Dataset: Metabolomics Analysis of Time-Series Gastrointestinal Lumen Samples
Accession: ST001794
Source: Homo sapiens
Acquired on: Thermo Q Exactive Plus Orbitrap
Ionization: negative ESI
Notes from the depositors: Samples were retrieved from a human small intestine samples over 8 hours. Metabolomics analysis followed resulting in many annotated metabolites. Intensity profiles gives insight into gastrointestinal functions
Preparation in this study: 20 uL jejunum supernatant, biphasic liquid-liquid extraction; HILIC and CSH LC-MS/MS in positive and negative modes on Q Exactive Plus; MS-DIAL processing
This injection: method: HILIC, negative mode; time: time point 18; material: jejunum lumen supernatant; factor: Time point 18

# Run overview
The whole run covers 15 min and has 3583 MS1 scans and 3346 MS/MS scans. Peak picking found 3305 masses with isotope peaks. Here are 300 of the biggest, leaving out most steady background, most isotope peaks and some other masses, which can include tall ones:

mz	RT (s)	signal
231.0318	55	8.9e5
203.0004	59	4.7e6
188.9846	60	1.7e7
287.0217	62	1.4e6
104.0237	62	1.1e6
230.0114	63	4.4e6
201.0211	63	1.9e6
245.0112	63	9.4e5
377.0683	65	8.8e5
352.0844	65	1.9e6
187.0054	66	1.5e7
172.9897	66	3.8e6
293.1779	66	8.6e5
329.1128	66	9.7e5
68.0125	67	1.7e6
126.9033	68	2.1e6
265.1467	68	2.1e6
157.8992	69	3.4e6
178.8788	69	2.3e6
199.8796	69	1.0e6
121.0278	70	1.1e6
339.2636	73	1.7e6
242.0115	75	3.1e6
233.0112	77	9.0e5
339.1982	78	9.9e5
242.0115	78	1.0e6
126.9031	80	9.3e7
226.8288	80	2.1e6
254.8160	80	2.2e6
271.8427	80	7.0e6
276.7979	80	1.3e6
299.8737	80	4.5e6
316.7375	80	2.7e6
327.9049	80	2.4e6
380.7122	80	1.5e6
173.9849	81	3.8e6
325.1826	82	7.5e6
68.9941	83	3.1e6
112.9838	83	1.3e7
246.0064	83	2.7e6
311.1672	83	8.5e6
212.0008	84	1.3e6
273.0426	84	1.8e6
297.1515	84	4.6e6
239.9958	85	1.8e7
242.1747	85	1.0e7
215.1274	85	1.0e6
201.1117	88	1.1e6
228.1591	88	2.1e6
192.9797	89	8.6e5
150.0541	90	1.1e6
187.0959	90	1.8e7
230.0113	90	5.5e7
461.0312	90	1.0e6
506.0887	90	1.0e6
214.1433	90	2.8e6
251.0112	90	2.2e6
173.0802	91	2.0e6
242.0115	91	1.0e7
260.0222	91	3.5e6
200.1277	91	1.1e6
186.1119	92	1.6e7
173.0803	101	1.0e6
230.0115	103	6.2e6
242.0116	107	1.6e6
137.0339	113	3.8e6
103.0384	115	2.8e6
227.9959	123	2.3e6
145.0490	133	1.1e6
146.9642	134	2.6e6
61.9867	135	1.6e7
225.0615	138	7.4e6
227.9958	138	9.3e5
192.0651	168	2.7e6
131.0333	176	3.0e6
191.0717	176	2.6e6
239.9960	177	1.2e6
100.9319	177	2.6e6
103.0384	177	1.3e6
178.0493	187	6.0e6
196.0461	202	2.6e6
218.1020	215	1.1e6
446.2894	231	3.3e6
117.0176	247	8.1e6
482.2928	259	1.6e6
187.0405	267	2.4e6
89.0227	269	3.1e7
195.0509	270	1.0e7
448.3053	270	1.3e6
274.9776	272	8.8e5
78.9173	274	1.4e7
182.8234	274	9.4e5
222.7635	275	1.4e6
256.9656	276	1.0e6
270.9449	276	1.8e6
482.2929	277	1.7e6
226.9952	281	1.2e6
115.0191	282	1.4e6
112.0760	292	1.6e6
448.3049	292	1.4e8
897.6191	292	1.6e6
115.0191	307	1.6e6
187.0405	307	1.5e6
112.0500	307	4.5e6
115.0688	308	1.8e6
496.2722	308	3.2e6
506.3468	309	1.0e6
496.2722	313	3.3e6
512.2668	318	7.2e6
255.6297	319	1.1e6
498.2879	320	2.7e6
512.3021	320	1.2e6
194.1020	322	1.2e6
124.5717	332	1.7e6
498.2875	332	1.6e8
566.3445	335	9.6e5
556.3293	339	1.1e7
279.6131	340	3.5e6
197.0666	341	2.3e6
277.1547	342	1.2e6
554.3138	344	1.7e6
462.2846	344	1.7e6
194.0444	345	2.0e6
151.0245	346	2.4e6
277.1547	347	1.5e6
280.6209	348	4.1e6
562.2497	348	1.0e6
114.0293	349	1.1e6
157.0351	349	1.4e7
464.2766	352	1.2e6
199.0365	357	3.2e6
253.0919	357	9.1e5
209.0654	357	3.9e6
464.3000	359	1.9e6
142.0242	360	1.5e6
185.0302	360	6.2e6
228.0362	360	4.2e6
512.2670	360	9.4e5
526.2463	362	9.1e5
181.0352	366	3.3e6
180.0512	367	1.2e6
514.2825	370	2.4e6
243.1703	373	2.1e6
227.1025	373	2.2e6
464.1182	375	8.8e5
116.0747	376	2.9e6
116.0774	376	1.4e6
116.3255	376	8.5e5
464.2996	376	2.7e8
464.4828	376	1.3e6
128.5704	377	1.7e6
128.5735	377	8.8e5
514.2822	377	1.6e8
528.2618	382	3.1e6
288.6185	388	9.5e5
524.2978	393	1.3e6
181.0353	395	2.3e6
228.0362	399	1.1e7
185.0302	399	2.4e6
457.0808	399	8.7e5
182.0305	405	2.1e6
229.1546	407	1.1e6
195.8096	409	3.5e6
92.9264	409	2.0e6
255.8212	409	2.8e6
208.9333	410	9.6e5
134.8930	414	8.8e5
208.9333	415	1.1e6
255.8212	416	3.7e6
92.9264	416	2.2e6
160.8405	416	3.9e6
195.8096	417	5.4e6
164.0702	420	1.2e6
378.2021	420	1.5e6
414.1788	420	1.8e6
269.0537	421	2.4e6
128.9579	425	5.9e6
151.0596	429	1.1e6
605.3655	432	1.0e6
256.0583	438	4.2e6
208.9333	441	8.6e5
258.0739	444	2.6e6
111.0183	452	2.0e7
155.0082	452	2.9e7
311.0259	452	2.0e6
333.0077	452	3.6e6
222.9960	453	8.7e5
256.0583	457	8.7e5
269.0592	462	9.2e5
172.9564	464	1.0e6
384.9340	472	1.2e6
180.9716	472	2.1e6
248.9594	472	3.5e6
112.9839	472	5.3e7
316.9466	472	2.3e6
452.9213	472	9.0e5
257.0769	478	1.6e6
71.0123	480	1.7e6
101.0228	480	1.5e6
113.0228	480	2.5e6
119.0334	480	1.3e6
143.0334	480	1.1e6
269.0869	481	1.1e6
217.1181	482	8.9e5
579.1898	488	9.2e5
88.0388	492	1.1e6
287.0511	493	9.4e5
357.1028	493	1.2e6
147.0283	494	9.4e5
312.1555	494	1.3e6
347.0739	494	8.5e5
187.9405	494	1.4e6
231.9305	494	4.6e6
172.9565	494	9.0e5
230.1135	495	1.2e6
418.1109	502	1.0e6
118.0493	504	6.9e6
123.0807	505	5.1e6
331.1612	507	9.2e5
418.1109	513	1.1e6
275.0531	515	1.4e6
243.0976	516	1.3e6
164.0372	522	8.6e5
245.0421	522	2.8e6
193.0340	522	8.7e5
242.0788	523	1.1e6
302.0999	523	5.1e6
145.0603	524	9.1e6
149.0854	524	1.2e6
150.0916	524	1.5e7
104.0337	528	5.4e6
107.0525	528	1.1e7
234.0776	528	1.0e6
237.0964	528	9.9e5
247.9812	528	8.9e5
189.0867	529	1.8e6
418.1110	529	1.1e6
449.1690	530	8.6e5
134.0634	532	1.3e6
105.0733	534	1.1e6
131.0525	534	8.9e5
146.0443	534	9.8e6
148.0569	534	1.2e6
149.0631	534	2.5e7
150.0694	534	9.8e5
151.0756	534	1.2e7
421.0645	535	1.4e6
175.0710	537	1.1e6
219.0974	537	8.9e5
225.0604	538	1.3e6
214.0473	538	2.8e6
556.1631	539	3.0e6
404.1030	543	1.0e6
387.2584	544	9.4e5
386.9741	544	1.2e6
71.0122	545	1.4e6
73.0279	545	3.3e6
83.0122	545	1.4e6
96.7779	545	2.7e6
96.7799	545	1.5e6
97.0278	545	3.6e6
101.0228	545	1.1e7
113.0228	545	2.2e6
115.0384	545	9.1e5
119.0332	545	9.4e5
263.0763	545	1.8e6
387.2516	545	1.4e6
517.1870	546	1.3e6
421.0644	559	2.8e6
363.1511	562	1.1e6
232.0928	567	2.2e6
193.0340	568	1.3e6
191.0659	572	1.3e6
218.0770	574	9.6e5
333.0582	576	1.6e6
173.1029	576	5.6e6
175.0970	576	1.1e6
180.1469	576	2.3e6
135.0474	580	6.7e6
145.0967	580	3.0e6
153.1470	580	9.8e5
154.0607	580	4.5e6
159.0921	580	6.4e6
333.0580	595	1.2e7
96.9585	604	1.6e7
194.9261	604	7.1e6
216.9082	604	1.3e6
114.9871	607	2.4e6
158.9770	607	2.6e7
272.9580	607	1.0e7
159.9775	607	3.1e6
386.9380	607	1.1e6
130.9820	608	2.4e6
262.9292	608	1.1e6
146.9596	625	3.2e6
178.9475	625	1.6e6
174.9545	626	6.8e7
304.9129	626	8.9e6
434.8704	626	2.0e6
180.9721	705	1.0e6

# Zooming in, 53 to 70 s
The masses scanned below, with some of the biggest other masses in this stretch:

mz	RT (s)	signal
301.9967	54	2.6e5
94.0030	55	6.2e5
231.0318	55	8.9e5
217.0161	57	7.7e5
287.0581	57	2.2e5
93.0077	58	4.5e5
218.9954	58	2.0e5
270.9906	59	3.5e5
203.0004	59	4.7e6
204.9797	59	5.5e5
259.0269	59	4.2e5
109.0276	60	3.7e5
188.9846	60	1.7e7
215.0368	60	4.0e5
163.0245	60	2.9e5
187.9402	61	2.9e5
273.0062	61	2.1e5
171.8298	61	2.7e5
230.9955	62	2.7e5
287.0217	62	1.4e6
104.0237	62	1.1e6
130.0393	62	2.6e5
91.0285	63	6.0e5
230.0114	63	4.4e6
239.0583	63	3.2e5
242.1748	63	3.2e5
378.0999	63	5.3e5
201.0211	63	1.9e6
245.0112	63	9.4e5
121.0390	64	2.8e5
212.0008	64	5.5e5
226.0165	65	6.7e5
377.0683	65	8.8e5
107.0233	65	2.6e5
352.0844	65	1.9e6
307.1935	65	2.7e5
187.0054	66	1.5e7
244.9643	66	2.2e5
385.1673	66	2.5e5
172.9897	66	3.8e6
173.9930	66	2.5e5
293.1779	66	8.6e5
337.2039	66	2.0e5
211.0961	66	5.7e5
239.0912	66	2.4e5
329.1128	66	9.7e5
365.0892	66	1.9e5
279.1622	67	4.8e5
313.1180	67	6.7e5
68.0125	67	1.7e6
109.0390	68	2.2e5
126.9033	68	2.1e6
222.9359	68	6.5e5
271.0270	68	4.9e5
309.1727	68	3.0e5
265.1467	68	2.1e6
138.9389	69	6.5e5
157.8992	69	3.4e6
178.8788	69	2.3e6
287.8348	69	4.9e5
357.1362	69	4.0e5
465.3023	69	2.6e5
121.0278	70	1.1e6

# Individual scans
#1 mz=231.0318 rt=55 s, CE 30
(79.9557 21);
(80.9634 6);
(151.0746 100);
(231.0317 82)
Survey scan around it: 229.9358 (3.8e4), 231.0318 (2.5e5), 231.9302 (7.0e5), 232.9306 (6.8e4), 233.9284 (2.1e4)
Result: C9H11O5S-; most likely C9H12O5S as [M-H]-. No structure assigned. Class: Organic sulfuric acids and derivatives.
Peak formulas, by exact mass: 80.9634 HO3S- loss of C9H10O2; 151.0746 C9H11O2- loss of SO3; 231.0317 C9H11O5S- (precursor)

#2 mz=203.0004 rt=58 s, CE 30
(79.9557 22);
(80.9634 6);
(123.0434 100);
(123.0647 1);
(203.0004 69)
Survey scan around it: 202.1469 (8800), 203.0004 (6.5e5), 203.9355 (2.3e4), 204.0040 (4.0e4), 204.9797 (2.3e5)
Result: C7H7O5S-; most likely C7H8O5S as [M-H]-. No structure assigned. Class: Organic sulfuric acids and derivatives.
Peak formulas, by exact mass: 80.9634 HO3S- loss of C7H6O2; 123.0434 C7H7O2- loss of SO3; 203.0004 C7H7O5S- (precursor)

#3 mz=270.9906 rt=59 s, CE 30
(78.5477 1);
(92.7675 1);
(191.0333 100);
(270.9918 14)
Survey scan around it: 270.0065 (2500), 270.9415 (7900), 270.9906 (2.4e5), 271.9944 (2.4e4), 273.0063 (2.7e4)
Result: Ion formula probably C10H7O7S-. A better scan would help confirm this.
Peak formulas, by exact mass: 191.0333 C10H7O4- loss of SO3; 270.9918 C10H7O7S- (precursor)

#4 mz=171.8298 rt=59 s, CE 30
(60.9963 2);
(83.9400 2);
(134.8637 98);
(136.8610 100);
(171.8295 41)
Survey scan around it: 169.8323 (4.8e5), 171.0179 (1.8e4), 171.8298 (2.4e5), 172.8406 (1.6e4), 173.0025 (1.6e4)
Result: Likely inorganic or metal-containing ion.

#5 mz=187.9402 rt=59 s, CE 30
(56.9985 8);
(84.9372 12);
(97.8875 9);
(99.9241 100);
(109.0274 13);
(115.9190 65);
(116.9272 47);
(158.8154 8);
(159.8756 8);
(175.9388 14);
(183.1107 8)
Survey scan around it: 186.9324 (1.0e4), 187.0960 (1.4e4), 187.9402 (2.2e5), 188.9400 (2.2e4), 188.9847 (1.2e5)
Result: Likely inorganic or metal-containing ion.

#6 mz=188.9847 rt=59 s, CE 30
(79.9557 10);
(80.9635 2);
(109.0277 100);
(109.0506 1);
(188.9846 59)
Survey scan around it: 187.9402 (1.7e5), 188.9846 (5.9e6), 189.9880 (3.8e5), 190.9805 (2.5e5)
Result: C6H5O5S-; most likely C6H6O5S as [M-H]-. No structure assigned.
Structure candidates for C6H6O5S [M-H]-, most likely first: Pyrocatechol sulfate, O=S(=O)(O)Oc1ccccc1O 0.33; Quinol sulfate, O=S(=O)(O)Oc1ccc(O)cc1 0.05; not listed 0.62
Peak formulas, by exact mass: 109.0277 C6H5O2- loss of SO3; 188.9846 C6H5O5S- (precursor)

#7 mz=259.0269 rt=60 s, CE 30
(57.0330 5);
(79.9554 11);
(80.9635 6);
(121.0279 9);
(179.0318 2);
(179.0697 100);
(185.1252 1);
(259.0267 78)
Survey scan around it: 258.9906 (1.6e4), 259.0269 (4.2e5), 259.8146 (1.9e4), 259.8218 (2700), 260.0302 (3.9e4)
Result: C10H11O6S-; most likely C10H12O6S as [M-H]-. No structure assigned. Class: Organic sulfuric acids and derivatives.
Structure candidates for C10H12O6S [M-H]-, most likely first: CC(=O)CCc1ccc(O)c(OS(=O)(=O)O)c1 (in silico) 0.13; CC(=O)CCc1ccc(OS(=O)(=O)O)c(O)c1 (in silico) 0.10; not listed 0.77
Peak formulas, by exact mass: 57.0330 C3H5O-; 80.9635 HO3S- loss of C10H10O3; 121.0279 C7H5O2- loss of C3H6O4S; 179.0697 C10H11O3- loss of SO3; 259.0267 C10H11O6S- (precursor)

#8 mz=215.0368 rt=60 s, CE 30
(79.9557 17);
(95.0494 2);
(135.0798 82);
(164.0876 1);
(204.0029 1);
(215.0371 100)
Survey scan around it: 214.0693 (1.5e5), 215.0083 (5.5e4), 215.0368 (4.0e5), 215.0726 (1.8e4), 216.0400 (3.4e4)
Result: C9H11O4S-; most likely C9H12O4S as [M-H]-. No structure assigned. Class: Organic sulfuric acids and derivatives.
Structure candidates for C9H12O4S [M-H]-, most likely first: 4-isopropylphenyl sulfate, CC(C)c1ccc(OS(=O)(=O)O)cc1 0.09; 2-ethyl-3-hydroxy-6-methylbenzenesulfonic acid, CCc1c(O)ccc(C)c1S(=O)(=O)O 0.07; Cc1cc(C)c(C)c(OS(=O)(=O)O)c1 (in silico) 0.03; not listed 0.81
Peak formulas, by exact mass: 135.0798 C9H11O- loss of SO3; 215.0371 C9H11O4S- (precursor)

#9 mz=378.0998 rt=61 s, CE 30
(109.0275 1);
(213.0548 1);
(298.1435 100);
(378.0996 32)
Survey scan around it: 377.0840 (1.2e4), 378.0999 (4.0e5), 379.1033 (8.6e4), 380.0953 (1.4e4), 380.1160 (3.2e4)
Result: C18H20NO6S-; most likely C18H21NO6S as [M-H]-. No structure assigned.
Peak formulas, by exact mass: 298.1435 C18H20NO3- loss of SO3; 378.0996 C18H20NO6S- (precursor)

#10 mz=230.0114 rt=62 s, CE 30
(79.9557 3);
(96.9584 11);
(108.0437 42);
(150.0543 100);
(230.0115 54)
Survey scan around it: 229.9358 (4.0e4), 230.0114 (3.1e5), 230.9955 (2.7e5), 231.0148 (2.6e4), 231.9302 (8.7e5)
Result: C8H8NO5S-; most likely C8H9NO5S as [M-H]-. No structure assigned.
Structure candidates for C8H9NO5S [M-H]-, most likely first: (3-acetamidophenyl) hydrogen sulfate, CC(=O)Nc1cccc(OS(=O)(=O)O)c1 0.10; Captan SO3, O=C1N=C(OS(=O)(=O)O)C2CC=CCC12 0.06; NC(=O)Cc1cccc(OS(=O)(=O)O)c1 (in silico) 0.05; not listed 0.79
Peak formulas, by exact mass: 96.9584 HO4S- loss of C8H7NO; 108.0437 C6H6NO- loss of C2H2O4S; 150.0543 C8H8NO2- loss of SO3; 230.0115 C8H8NO5S- (precursor)

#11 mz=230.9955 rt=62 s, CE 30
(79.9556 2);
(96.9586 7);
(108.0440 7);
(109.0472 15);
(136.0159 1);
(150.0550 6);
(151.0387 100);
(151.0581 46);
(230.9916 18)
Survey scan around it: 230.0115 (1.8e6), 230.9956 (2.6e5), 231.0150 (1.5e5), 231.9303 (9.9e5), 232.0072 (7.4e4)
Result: C8H7O6S-; most likely C8H8O6S as [M-H]-. No structure assigned.
Peak formulas, by exact mass: 96.9586 HO4S- loss of C8H6O2; 151.0387 C8H7O3- loss of SO3

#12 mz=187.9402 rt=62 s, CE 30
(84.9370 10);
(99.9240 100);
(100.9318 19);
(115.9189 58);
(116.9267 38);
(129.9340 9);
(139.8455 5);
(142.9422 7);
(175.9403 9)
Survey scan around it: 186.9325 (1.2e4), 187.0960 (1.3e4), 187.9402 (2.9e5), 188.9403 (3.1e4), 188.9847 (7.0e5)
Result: Likely inorganic or metal-containing ion.

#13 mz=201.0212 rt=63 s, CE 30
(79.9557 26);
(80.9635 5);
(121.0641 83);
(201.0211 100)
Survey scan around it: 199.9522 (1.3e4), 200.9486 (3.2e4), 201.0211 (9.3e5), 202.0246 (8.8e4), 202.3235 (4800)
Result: C8H9O4S-; most likely C8H10O4S as [M-H]-. No structure assigned. Class: Organic sulfuric acids and derivatives.
Structure candidates for C8H10O4S [M-H]-, most likely first: 4-ethylphenyl hydrogen sulfate, CCc1ccc(OS(=O)(=O)O)cc1 0.20; 3-ethylphenyl sulfate, CCc1cccc(OS(=O)(=O)O)c1 0.05; 2,5-dimethylphenyl hydrogen sulfate, Cc1ccc(C)c(OS(=O)(=O)O)c1 0.03; not listed 0.72
Peak formulas, by exact mass: 80.9635 HO3S- loss of C8H8O; 121.0641 C8H9O- loss of SO3; 201.0211 C8H9O4S- (precursor)

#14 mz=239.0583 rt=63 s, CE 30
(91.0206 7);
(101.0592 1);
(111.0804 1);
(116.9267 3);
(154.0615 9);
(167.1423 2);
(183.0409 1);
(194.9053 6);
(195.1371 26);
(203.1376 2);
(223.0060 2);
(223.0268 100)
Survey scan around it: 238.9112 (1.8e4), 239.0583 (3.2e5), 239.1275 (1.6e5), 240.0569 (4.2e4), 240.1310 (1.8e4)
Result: Ion formula probably C11H12ClN2O2-. This ion alone may not settle the call.
Peak formulas, by exact mass: 223.0268 C10H8ClN2O2- loss of CH4

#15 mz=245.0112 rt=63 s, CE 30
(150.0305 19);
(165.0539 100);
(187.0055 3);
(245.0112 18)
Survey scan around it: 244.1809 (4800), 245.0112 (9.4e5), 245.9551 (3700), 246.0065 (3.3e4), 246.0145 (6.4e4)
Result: C9H9O6S-; most likely C9H10O6S as [M-H]-. No structure assigned.
Structure candidates for C9H10O6S [M-H]-, most likely first: COc1cc(C(C)=O)ccc1OS(=O)(=O)O (in silico) 0.13; Paeonol sulfate, COc1ccc(C(C)=O)c(OS(=O)(=O)O)c1 0.08; not listed 0.79
Peak formulas, by exact mass: 150.0305 C8H6O3-•; 165.0539 C9H9O3- loss of SO3; 245.0112 C9H9O6S- (precursor)

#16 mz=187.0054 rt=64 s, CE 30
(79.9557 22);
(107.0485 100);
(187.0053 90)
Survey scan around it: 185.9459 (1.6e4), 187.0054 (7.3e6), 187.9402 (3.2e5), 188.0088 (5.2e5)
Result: C7H7O4S-; most likely C7H8O4S as [M-H]-. No structure assigned. Class: Organic sulfuric acids and derivatives.
Structure candidates for C7H8O4S [M-H]-, most likely first: p-Cresol sulfate, Cc1ccc(OS(=O)(=O)O)cc1 0.31; (3-methylphenyl) hydrogen sulfate, Cc1cccc(OS(=O)(=O)O)c1 0.10; o-cresol sulfate, Cc1ccccc1OS(=O)(=O)O 0.08; not listed 0.51
Peak formulas, by exact mass: 107.0485 C7H7O- loss of SO3; 187.0053 C7H7O4S- (precursor)

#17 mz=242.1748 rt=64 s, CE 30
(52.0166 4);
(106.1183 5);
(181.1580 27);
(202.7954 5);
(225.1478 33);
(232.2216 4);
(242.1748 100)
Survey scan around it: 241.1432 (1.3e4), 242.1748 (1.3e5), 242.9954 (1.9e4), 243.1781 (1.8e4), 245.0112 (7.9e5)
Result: Ion formula probably C13H24NO3-.
Peak formulas, by exact mass: 181.1580 C12H21O- loss of CH3NO2; 225.1478 C13H21O3- loss of NH3; 242.1748 C13H24NO3- (precursor)

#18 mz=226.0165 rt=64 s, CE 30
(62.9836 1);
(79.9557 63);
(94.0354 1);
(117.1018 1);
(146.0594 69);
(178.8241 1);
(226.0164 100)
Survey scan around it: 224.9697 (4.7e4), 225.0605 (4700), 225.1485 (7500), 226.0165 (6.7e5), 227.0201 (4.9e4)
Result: C9H8NO4S-; most likely C9H9NO4S as [M-H]-. No structure assigned.
Structure candidates for C9H9NO4S [M-H]-, most likely first: phenyl(prop-2-enoyl)sulfamic acid, C=CC(=O)N(c1ccccc1)S(=O)(=O)O 0.08; Cc1cc(C)c(C#N)c(OS(=O)(=O)O)c1 (in silico) 0.04; N#CCCc1cccc(OS(=O)(=O)O)c1 (in silico) 0.03; not listed 0.85
Peak formulas, by exact mass: 146.0594 C9H8NO- loss of SO3; 226.0164 C9H8NO4S- (precursor)

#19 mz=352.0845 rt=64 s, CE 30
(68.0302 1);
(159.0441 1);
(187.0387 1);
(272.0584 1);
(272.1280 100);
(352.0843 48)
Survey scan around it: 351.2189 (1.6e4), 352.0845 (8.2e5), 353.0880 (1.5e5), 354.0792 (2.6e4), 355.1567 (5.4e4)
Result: C16H18NO6S-; most likely C16H19NO6S as [M-H]-. No structure assigned.
Peak formulas, by exact mass: 272.1280 C16H18NO3- loss of SO3; 352.0843 C16H18NO6S- (precursor)

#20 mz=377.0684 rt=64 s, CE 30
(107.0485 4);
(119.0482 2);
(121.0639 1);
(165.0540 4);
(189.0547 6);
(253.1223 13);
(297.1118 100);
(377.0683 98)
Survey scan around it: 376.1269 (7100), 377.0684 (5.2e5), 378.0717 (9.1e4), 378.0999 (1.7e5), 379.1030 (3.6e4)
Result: C18H17O7S-; most likely C18H18O7S as [M-H]-. No structure assigned.
Structure candidates for C18H18O7S [M-H]-, most likely first: Enterolactone 3''-sulfate, O=C1OCC(Cc2cccc(OS(=O)(=O)O)c2)C1Cc1cccc(O)c1 0.22; Enterolactone 3'-sulfate, O=C1OCC(Cc2cccc(O)c2)C1Cc1cccc(OS(=O)(=O)O)c1 0.22; not listed 0.56
Peak formulas, by exact mass: 107.0485 C7H7O-; 189.0547 C11H9O3- loss of C7H8O4S; 253.1223 C17H17O2- loss of CO5S; 297.1118 C18H17O4- loss of SO3; 377.0683 C18H17O7S- (precursor)

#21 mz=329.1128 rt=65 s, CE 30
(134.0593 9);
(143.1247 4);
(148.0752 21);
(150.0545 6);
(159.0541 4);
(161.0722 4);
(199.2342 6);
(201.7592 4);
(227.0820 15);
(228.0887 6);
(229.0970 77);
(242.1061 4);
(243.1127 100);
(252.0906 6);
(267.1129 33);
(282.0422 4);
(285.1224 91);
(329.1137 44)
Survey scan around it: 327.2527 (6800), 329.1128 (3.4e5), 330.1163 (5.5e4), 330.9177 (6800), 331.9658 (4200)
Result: Ion formula probably C17H17N2O5-. A better scan would help confirm this.
Peak formulas, by exact mass: 134.0593 C8H8NO- loss of C9H9NO4; 148.0752 C9H10NO- loss of C8H7NO4; 150.0545 C8H8NO2- loss of C9H9NO3; 229.0970 C13H13N2O2- loss of C4H4O3; 243.1127 C14H15N2O2- loss of C3H2O3; 267.1129 C16H15N2O2- loss of CH2O3; 285.1224 C16H17N2O3- loss of CO2; 329.1137 C17H17N2O5- (precursor)

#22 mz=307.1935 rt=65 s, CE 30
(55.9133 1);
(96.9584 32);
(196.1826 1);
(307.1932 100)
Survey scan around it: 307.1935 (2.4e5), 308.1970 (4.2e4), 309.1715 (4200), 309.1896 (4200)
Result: Ion formula probably C15H31O4S-.
Structure candidates for C15H32O4S [M-H]-, most likely first: pentadecyl hydrogen sulfate, CCCCCCCCCCCCCCCOS(=O)(=O)O 0.22; pentadecan-7-yl hydrogen sulfate, CCCCCCCCC(CCCCCC)OS(=O)(=O)O 0.05; pentadecan-8-yl hydrogen sulfate, CCCCCCCC(CCCCCCC)OS(=O)(=O)O 0.05; 12-methyltetradecan-6-yl hydrogen sulfate, CCCCCC(CCCCCC(C)CC)OS(=O)(=O)O 0.04; pentadecan-6-yl hydrogen sulfate, CCCCCCCCCC(CCCCC)OS(=O)(=O)O 0.04; not listed 0.60
Peak formulas, by exact mass: 96.9584 HO4S-; 307.1932 C15H31O4S- (precursor)

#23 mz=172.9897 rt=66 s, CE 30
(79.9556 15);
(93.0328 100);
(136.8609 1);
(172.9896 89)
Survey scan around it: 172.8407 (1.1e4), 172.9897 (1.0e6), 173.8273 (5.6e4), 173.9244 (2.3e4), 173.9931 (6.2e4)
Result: [M-H]- of C6H6O4S, probably Phenylsulfate, O=S(=O)(O)Oc1ccccc1.
Structure candidates for C6H6O4S [M-H]-, most likely first: Phenylsulfate, O=S(=O)(O)Oc1ccccc1 0.78; O-phenolsulfonic acid, O=S(=O)(O)c1ccccc1O 0.05; not listed 0.17
Peak formulas, by exact mass: 93.0328 C6H5O- from *Oc1ccccc1; 172.9896 C6H5O4S- (precursor)

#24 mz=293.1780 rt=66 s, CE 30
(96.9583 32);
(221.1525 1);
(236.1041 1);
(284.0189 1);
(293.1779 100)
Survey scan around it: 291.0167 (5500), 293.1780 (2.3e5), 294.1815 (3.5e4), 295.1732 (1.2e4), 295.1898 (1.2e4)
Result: [M-H]- of C14H30O4S; a weak lead is Myristyl sulfate, CCCCCCCCCCCCCCOS(=O)(=O)O or something close to it. Class: Organic sulfuric acids and derivatives.
Peak formulas, by exact mass: 96.9583 HO4S- loss of C14H28; 293.1779 C14H29O4S- (precursor)

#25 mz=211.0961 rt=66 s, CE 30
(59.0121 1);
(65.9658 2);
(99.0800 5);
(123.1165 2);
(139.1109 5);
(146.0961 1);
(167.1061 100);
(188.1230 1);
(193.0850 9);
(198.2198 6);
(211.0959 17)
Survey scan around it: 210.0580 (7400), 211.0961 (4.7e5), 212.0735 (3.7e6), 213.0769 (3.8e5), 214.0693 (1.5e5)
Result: Ion formula probably C11H15O4-.
Structure candidates for C11H16O4 [M-H]-, most likely first: Methylenolactocin, C=C1C(=O)OC(CCCCC)C1C(=O)O 0.16; 4-pentyl-3,3a,4,6a-tetrahydrofuro[2,3-c]furan-2,6-dione, CCCCCC1OC(=O)C2OC(=O)CC12 0.07; not listed 0.77
Peak formulas, by exact mass: 99.0800 C6H11O- loss of C5H4O3; 139.1109 C9H15O- loss of C2O3; 167.1061 C10H15O2- loss of CO2; 193.0850 C11H13O3- loss of H2O; 211.0959 C11H15O4- (precursor)

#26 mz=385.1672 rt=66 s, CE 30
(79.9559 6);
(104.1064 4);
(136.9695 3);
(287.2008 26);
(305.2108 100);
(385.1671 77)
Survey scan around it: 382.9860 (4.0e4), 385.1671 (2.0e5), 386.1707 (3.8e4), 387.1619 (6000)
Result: Formula candidates: C19H29O6S- 0.21. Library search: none.

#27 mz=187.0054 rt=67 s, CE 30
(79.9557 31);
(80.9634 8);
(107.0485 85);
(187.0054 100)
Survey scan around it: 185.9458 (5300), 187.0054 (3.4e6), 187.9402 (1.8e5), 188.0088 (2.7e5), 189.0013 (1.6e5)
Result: [M-H]- of C7H8O4S, probably p-Cresol sulfate, Cc1ccc(OS(=O)(=O)O)cc1. Class: Organic sulfuric acids and derivatives.
Structure candidates for C7H8O4S [M-H]-, most likely first: p-Cresol sulfate, Cc1ccc(OS(=O)(=O)O)cc1 0.74; o-cresol sulfate, Cc1ccccc1OS(=O)(=O)O 0.05; not listed 0.21
Peak formulas, by exact mass: 80.9634 HO3S- loss of C7H6O; 107.0485 C7H7O- from *Oc1ccc(C)cc1; 187.0054 C7H7O4S- (precursor)

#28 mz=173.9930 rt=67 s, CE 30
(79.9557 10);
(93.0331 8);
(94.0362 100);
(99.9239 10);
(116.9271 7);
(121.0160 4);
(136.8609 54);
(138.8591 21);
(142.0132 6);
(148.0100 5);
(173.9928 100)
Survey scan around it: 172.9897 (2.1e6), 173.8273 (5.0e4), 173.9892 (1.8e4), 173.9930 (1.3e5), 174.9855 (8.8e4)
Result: Precursor loses SO3 to 94.0362. Formula: undetermined. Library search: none.

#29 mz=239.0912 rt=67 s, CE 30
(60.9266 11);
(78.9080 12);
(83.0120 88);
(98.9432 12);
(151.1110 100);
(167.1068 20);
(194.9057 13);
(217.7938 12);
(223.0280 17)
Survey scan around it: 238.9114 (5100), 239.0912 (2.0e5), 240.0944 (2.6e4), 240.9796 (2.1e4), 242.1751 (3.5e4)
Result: C12H15O5-; most likely C12H16O5 as [M-H]-. No structure assigned.
Peak formulas, by exact mass: 83.0120 C4H3O2- loss of C8H12O3; 151.1110 C10H15O- loss of C2O4; 167.1068 C10H15O2- loss of C2O3

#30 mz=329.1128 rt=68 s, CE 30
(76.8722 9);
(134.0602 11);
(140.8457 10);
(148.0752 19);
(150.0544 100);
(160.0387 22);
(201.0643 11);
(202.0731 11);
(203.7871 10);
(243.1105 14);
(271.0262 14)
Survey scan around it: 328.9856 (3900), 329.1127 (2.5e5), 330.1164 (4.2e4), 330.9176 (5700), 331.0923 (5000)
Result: Ion formula probably C17H17N2O5-. A better scan would help confirm this.
Peak formulas, by exact mass: 134.0602 C8H8NO- loss of C9H9NO4; 148.0752 C9H10NO- loss of C8H7NO4; 150.0544 C8H8NO2- loss of C9H9NO3; 160.0387 C9H6NO2- loss of C8H11NO3; 201.0643 C11H9N2O2- loss of C6H8O3; 202.0731 C11H10N2O2-•; 243.1105 C14H15N2O2- loss of C3H2O3

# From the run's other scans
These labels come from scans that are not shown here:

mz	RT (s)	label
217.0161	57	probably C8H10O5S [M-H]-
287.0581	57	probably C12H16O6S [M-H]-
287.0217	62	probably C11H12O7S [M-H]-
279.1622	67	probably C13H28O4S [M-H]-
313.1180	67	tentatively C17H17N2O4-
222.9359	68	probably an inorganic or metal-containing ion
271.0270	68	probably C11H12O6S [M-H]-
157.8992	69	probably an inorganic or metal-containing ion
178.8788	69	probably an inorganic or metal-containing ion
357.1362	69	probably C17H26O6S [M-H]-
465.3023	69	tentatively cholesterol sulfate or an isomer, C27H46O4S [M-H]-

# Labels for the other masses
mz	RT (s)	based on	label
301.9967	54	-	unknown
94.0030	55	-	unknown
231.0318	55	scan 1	probably C9H12O5S [M-H]-
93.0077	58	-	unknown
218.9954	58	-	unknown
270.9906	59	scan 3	tentatively C10H7O7S-
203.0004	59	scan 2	probably C7H8O5S [M-H]-
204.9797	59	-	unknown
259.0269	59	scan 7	probably C10H12O6S [M-H]-
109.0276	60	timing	probably an in-source fragment of the molecule that gives 188.9846 (C6H6O5S)
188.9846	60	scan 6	probably C6H6O5S [M-H]-
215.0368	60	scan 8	probably C9H12O4S [M-H]-
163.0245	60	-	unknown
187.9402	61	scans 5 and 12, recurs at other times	probably an inorganic or metal-containing ion (perhaps background, or a peak's tail)
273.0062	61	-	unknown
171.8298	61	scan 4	probably an inorganic or metal-containing ion
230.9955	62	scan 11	probably C8H8O6S [M-H]-
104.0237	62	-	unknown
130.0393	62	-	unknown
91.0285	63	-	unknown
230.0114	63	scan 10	probably C8H9NO5S [M-H]-
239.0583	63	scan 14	tentatively C11H12ClN2O2-
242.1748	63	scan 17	tentatively C13H24NO3-
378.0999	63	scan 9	probably C18H21NO6S [M-H]-
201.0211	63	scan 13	probably C8H10O4S [M-H]-
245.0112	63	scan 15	probably C9H10O6S [M-H]-
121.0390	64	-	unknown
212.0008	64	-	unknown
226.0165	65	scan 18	probably C9H9NO4S [M-H]-
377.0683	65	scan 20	probably C18H18O7S [M-H]-
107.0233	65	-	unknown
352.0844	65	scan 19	probably C16H19NO6S [M-H]-
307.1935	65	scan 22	tentatively C15H31O4S-
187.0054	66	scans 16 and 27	likely p-Cresol sulfate, C7H8O4S [M-H]-
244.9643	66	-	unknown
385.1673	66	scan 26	unknown
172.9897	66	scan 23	likely Phenylsulfate, C6H6O4S [M-H]-
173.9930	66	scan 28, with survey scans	probably an isotope peak of 172.9897
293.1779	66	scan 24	tentatively Myristyl sulfate or an isomer, C14H30O4S [M-H]-, usually a lab contaminant
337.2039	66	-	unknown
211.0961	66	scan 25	tentatively C11H15O4-
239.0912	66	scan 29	probably C12H16O5 [M-H]-
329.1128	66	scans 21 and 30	tentatively C17H17N2O5-
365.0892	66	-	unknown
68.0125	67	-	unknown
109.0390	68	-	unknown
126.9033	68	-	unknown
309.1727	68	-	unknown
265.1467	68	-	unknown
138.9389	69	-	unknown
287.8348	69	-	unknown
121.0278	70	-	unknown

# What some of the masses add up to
- At 60 s, 2 masses probably come from one molecule, C6H6O5S: 188.9846 [M-H]- and 109.0276 fragment.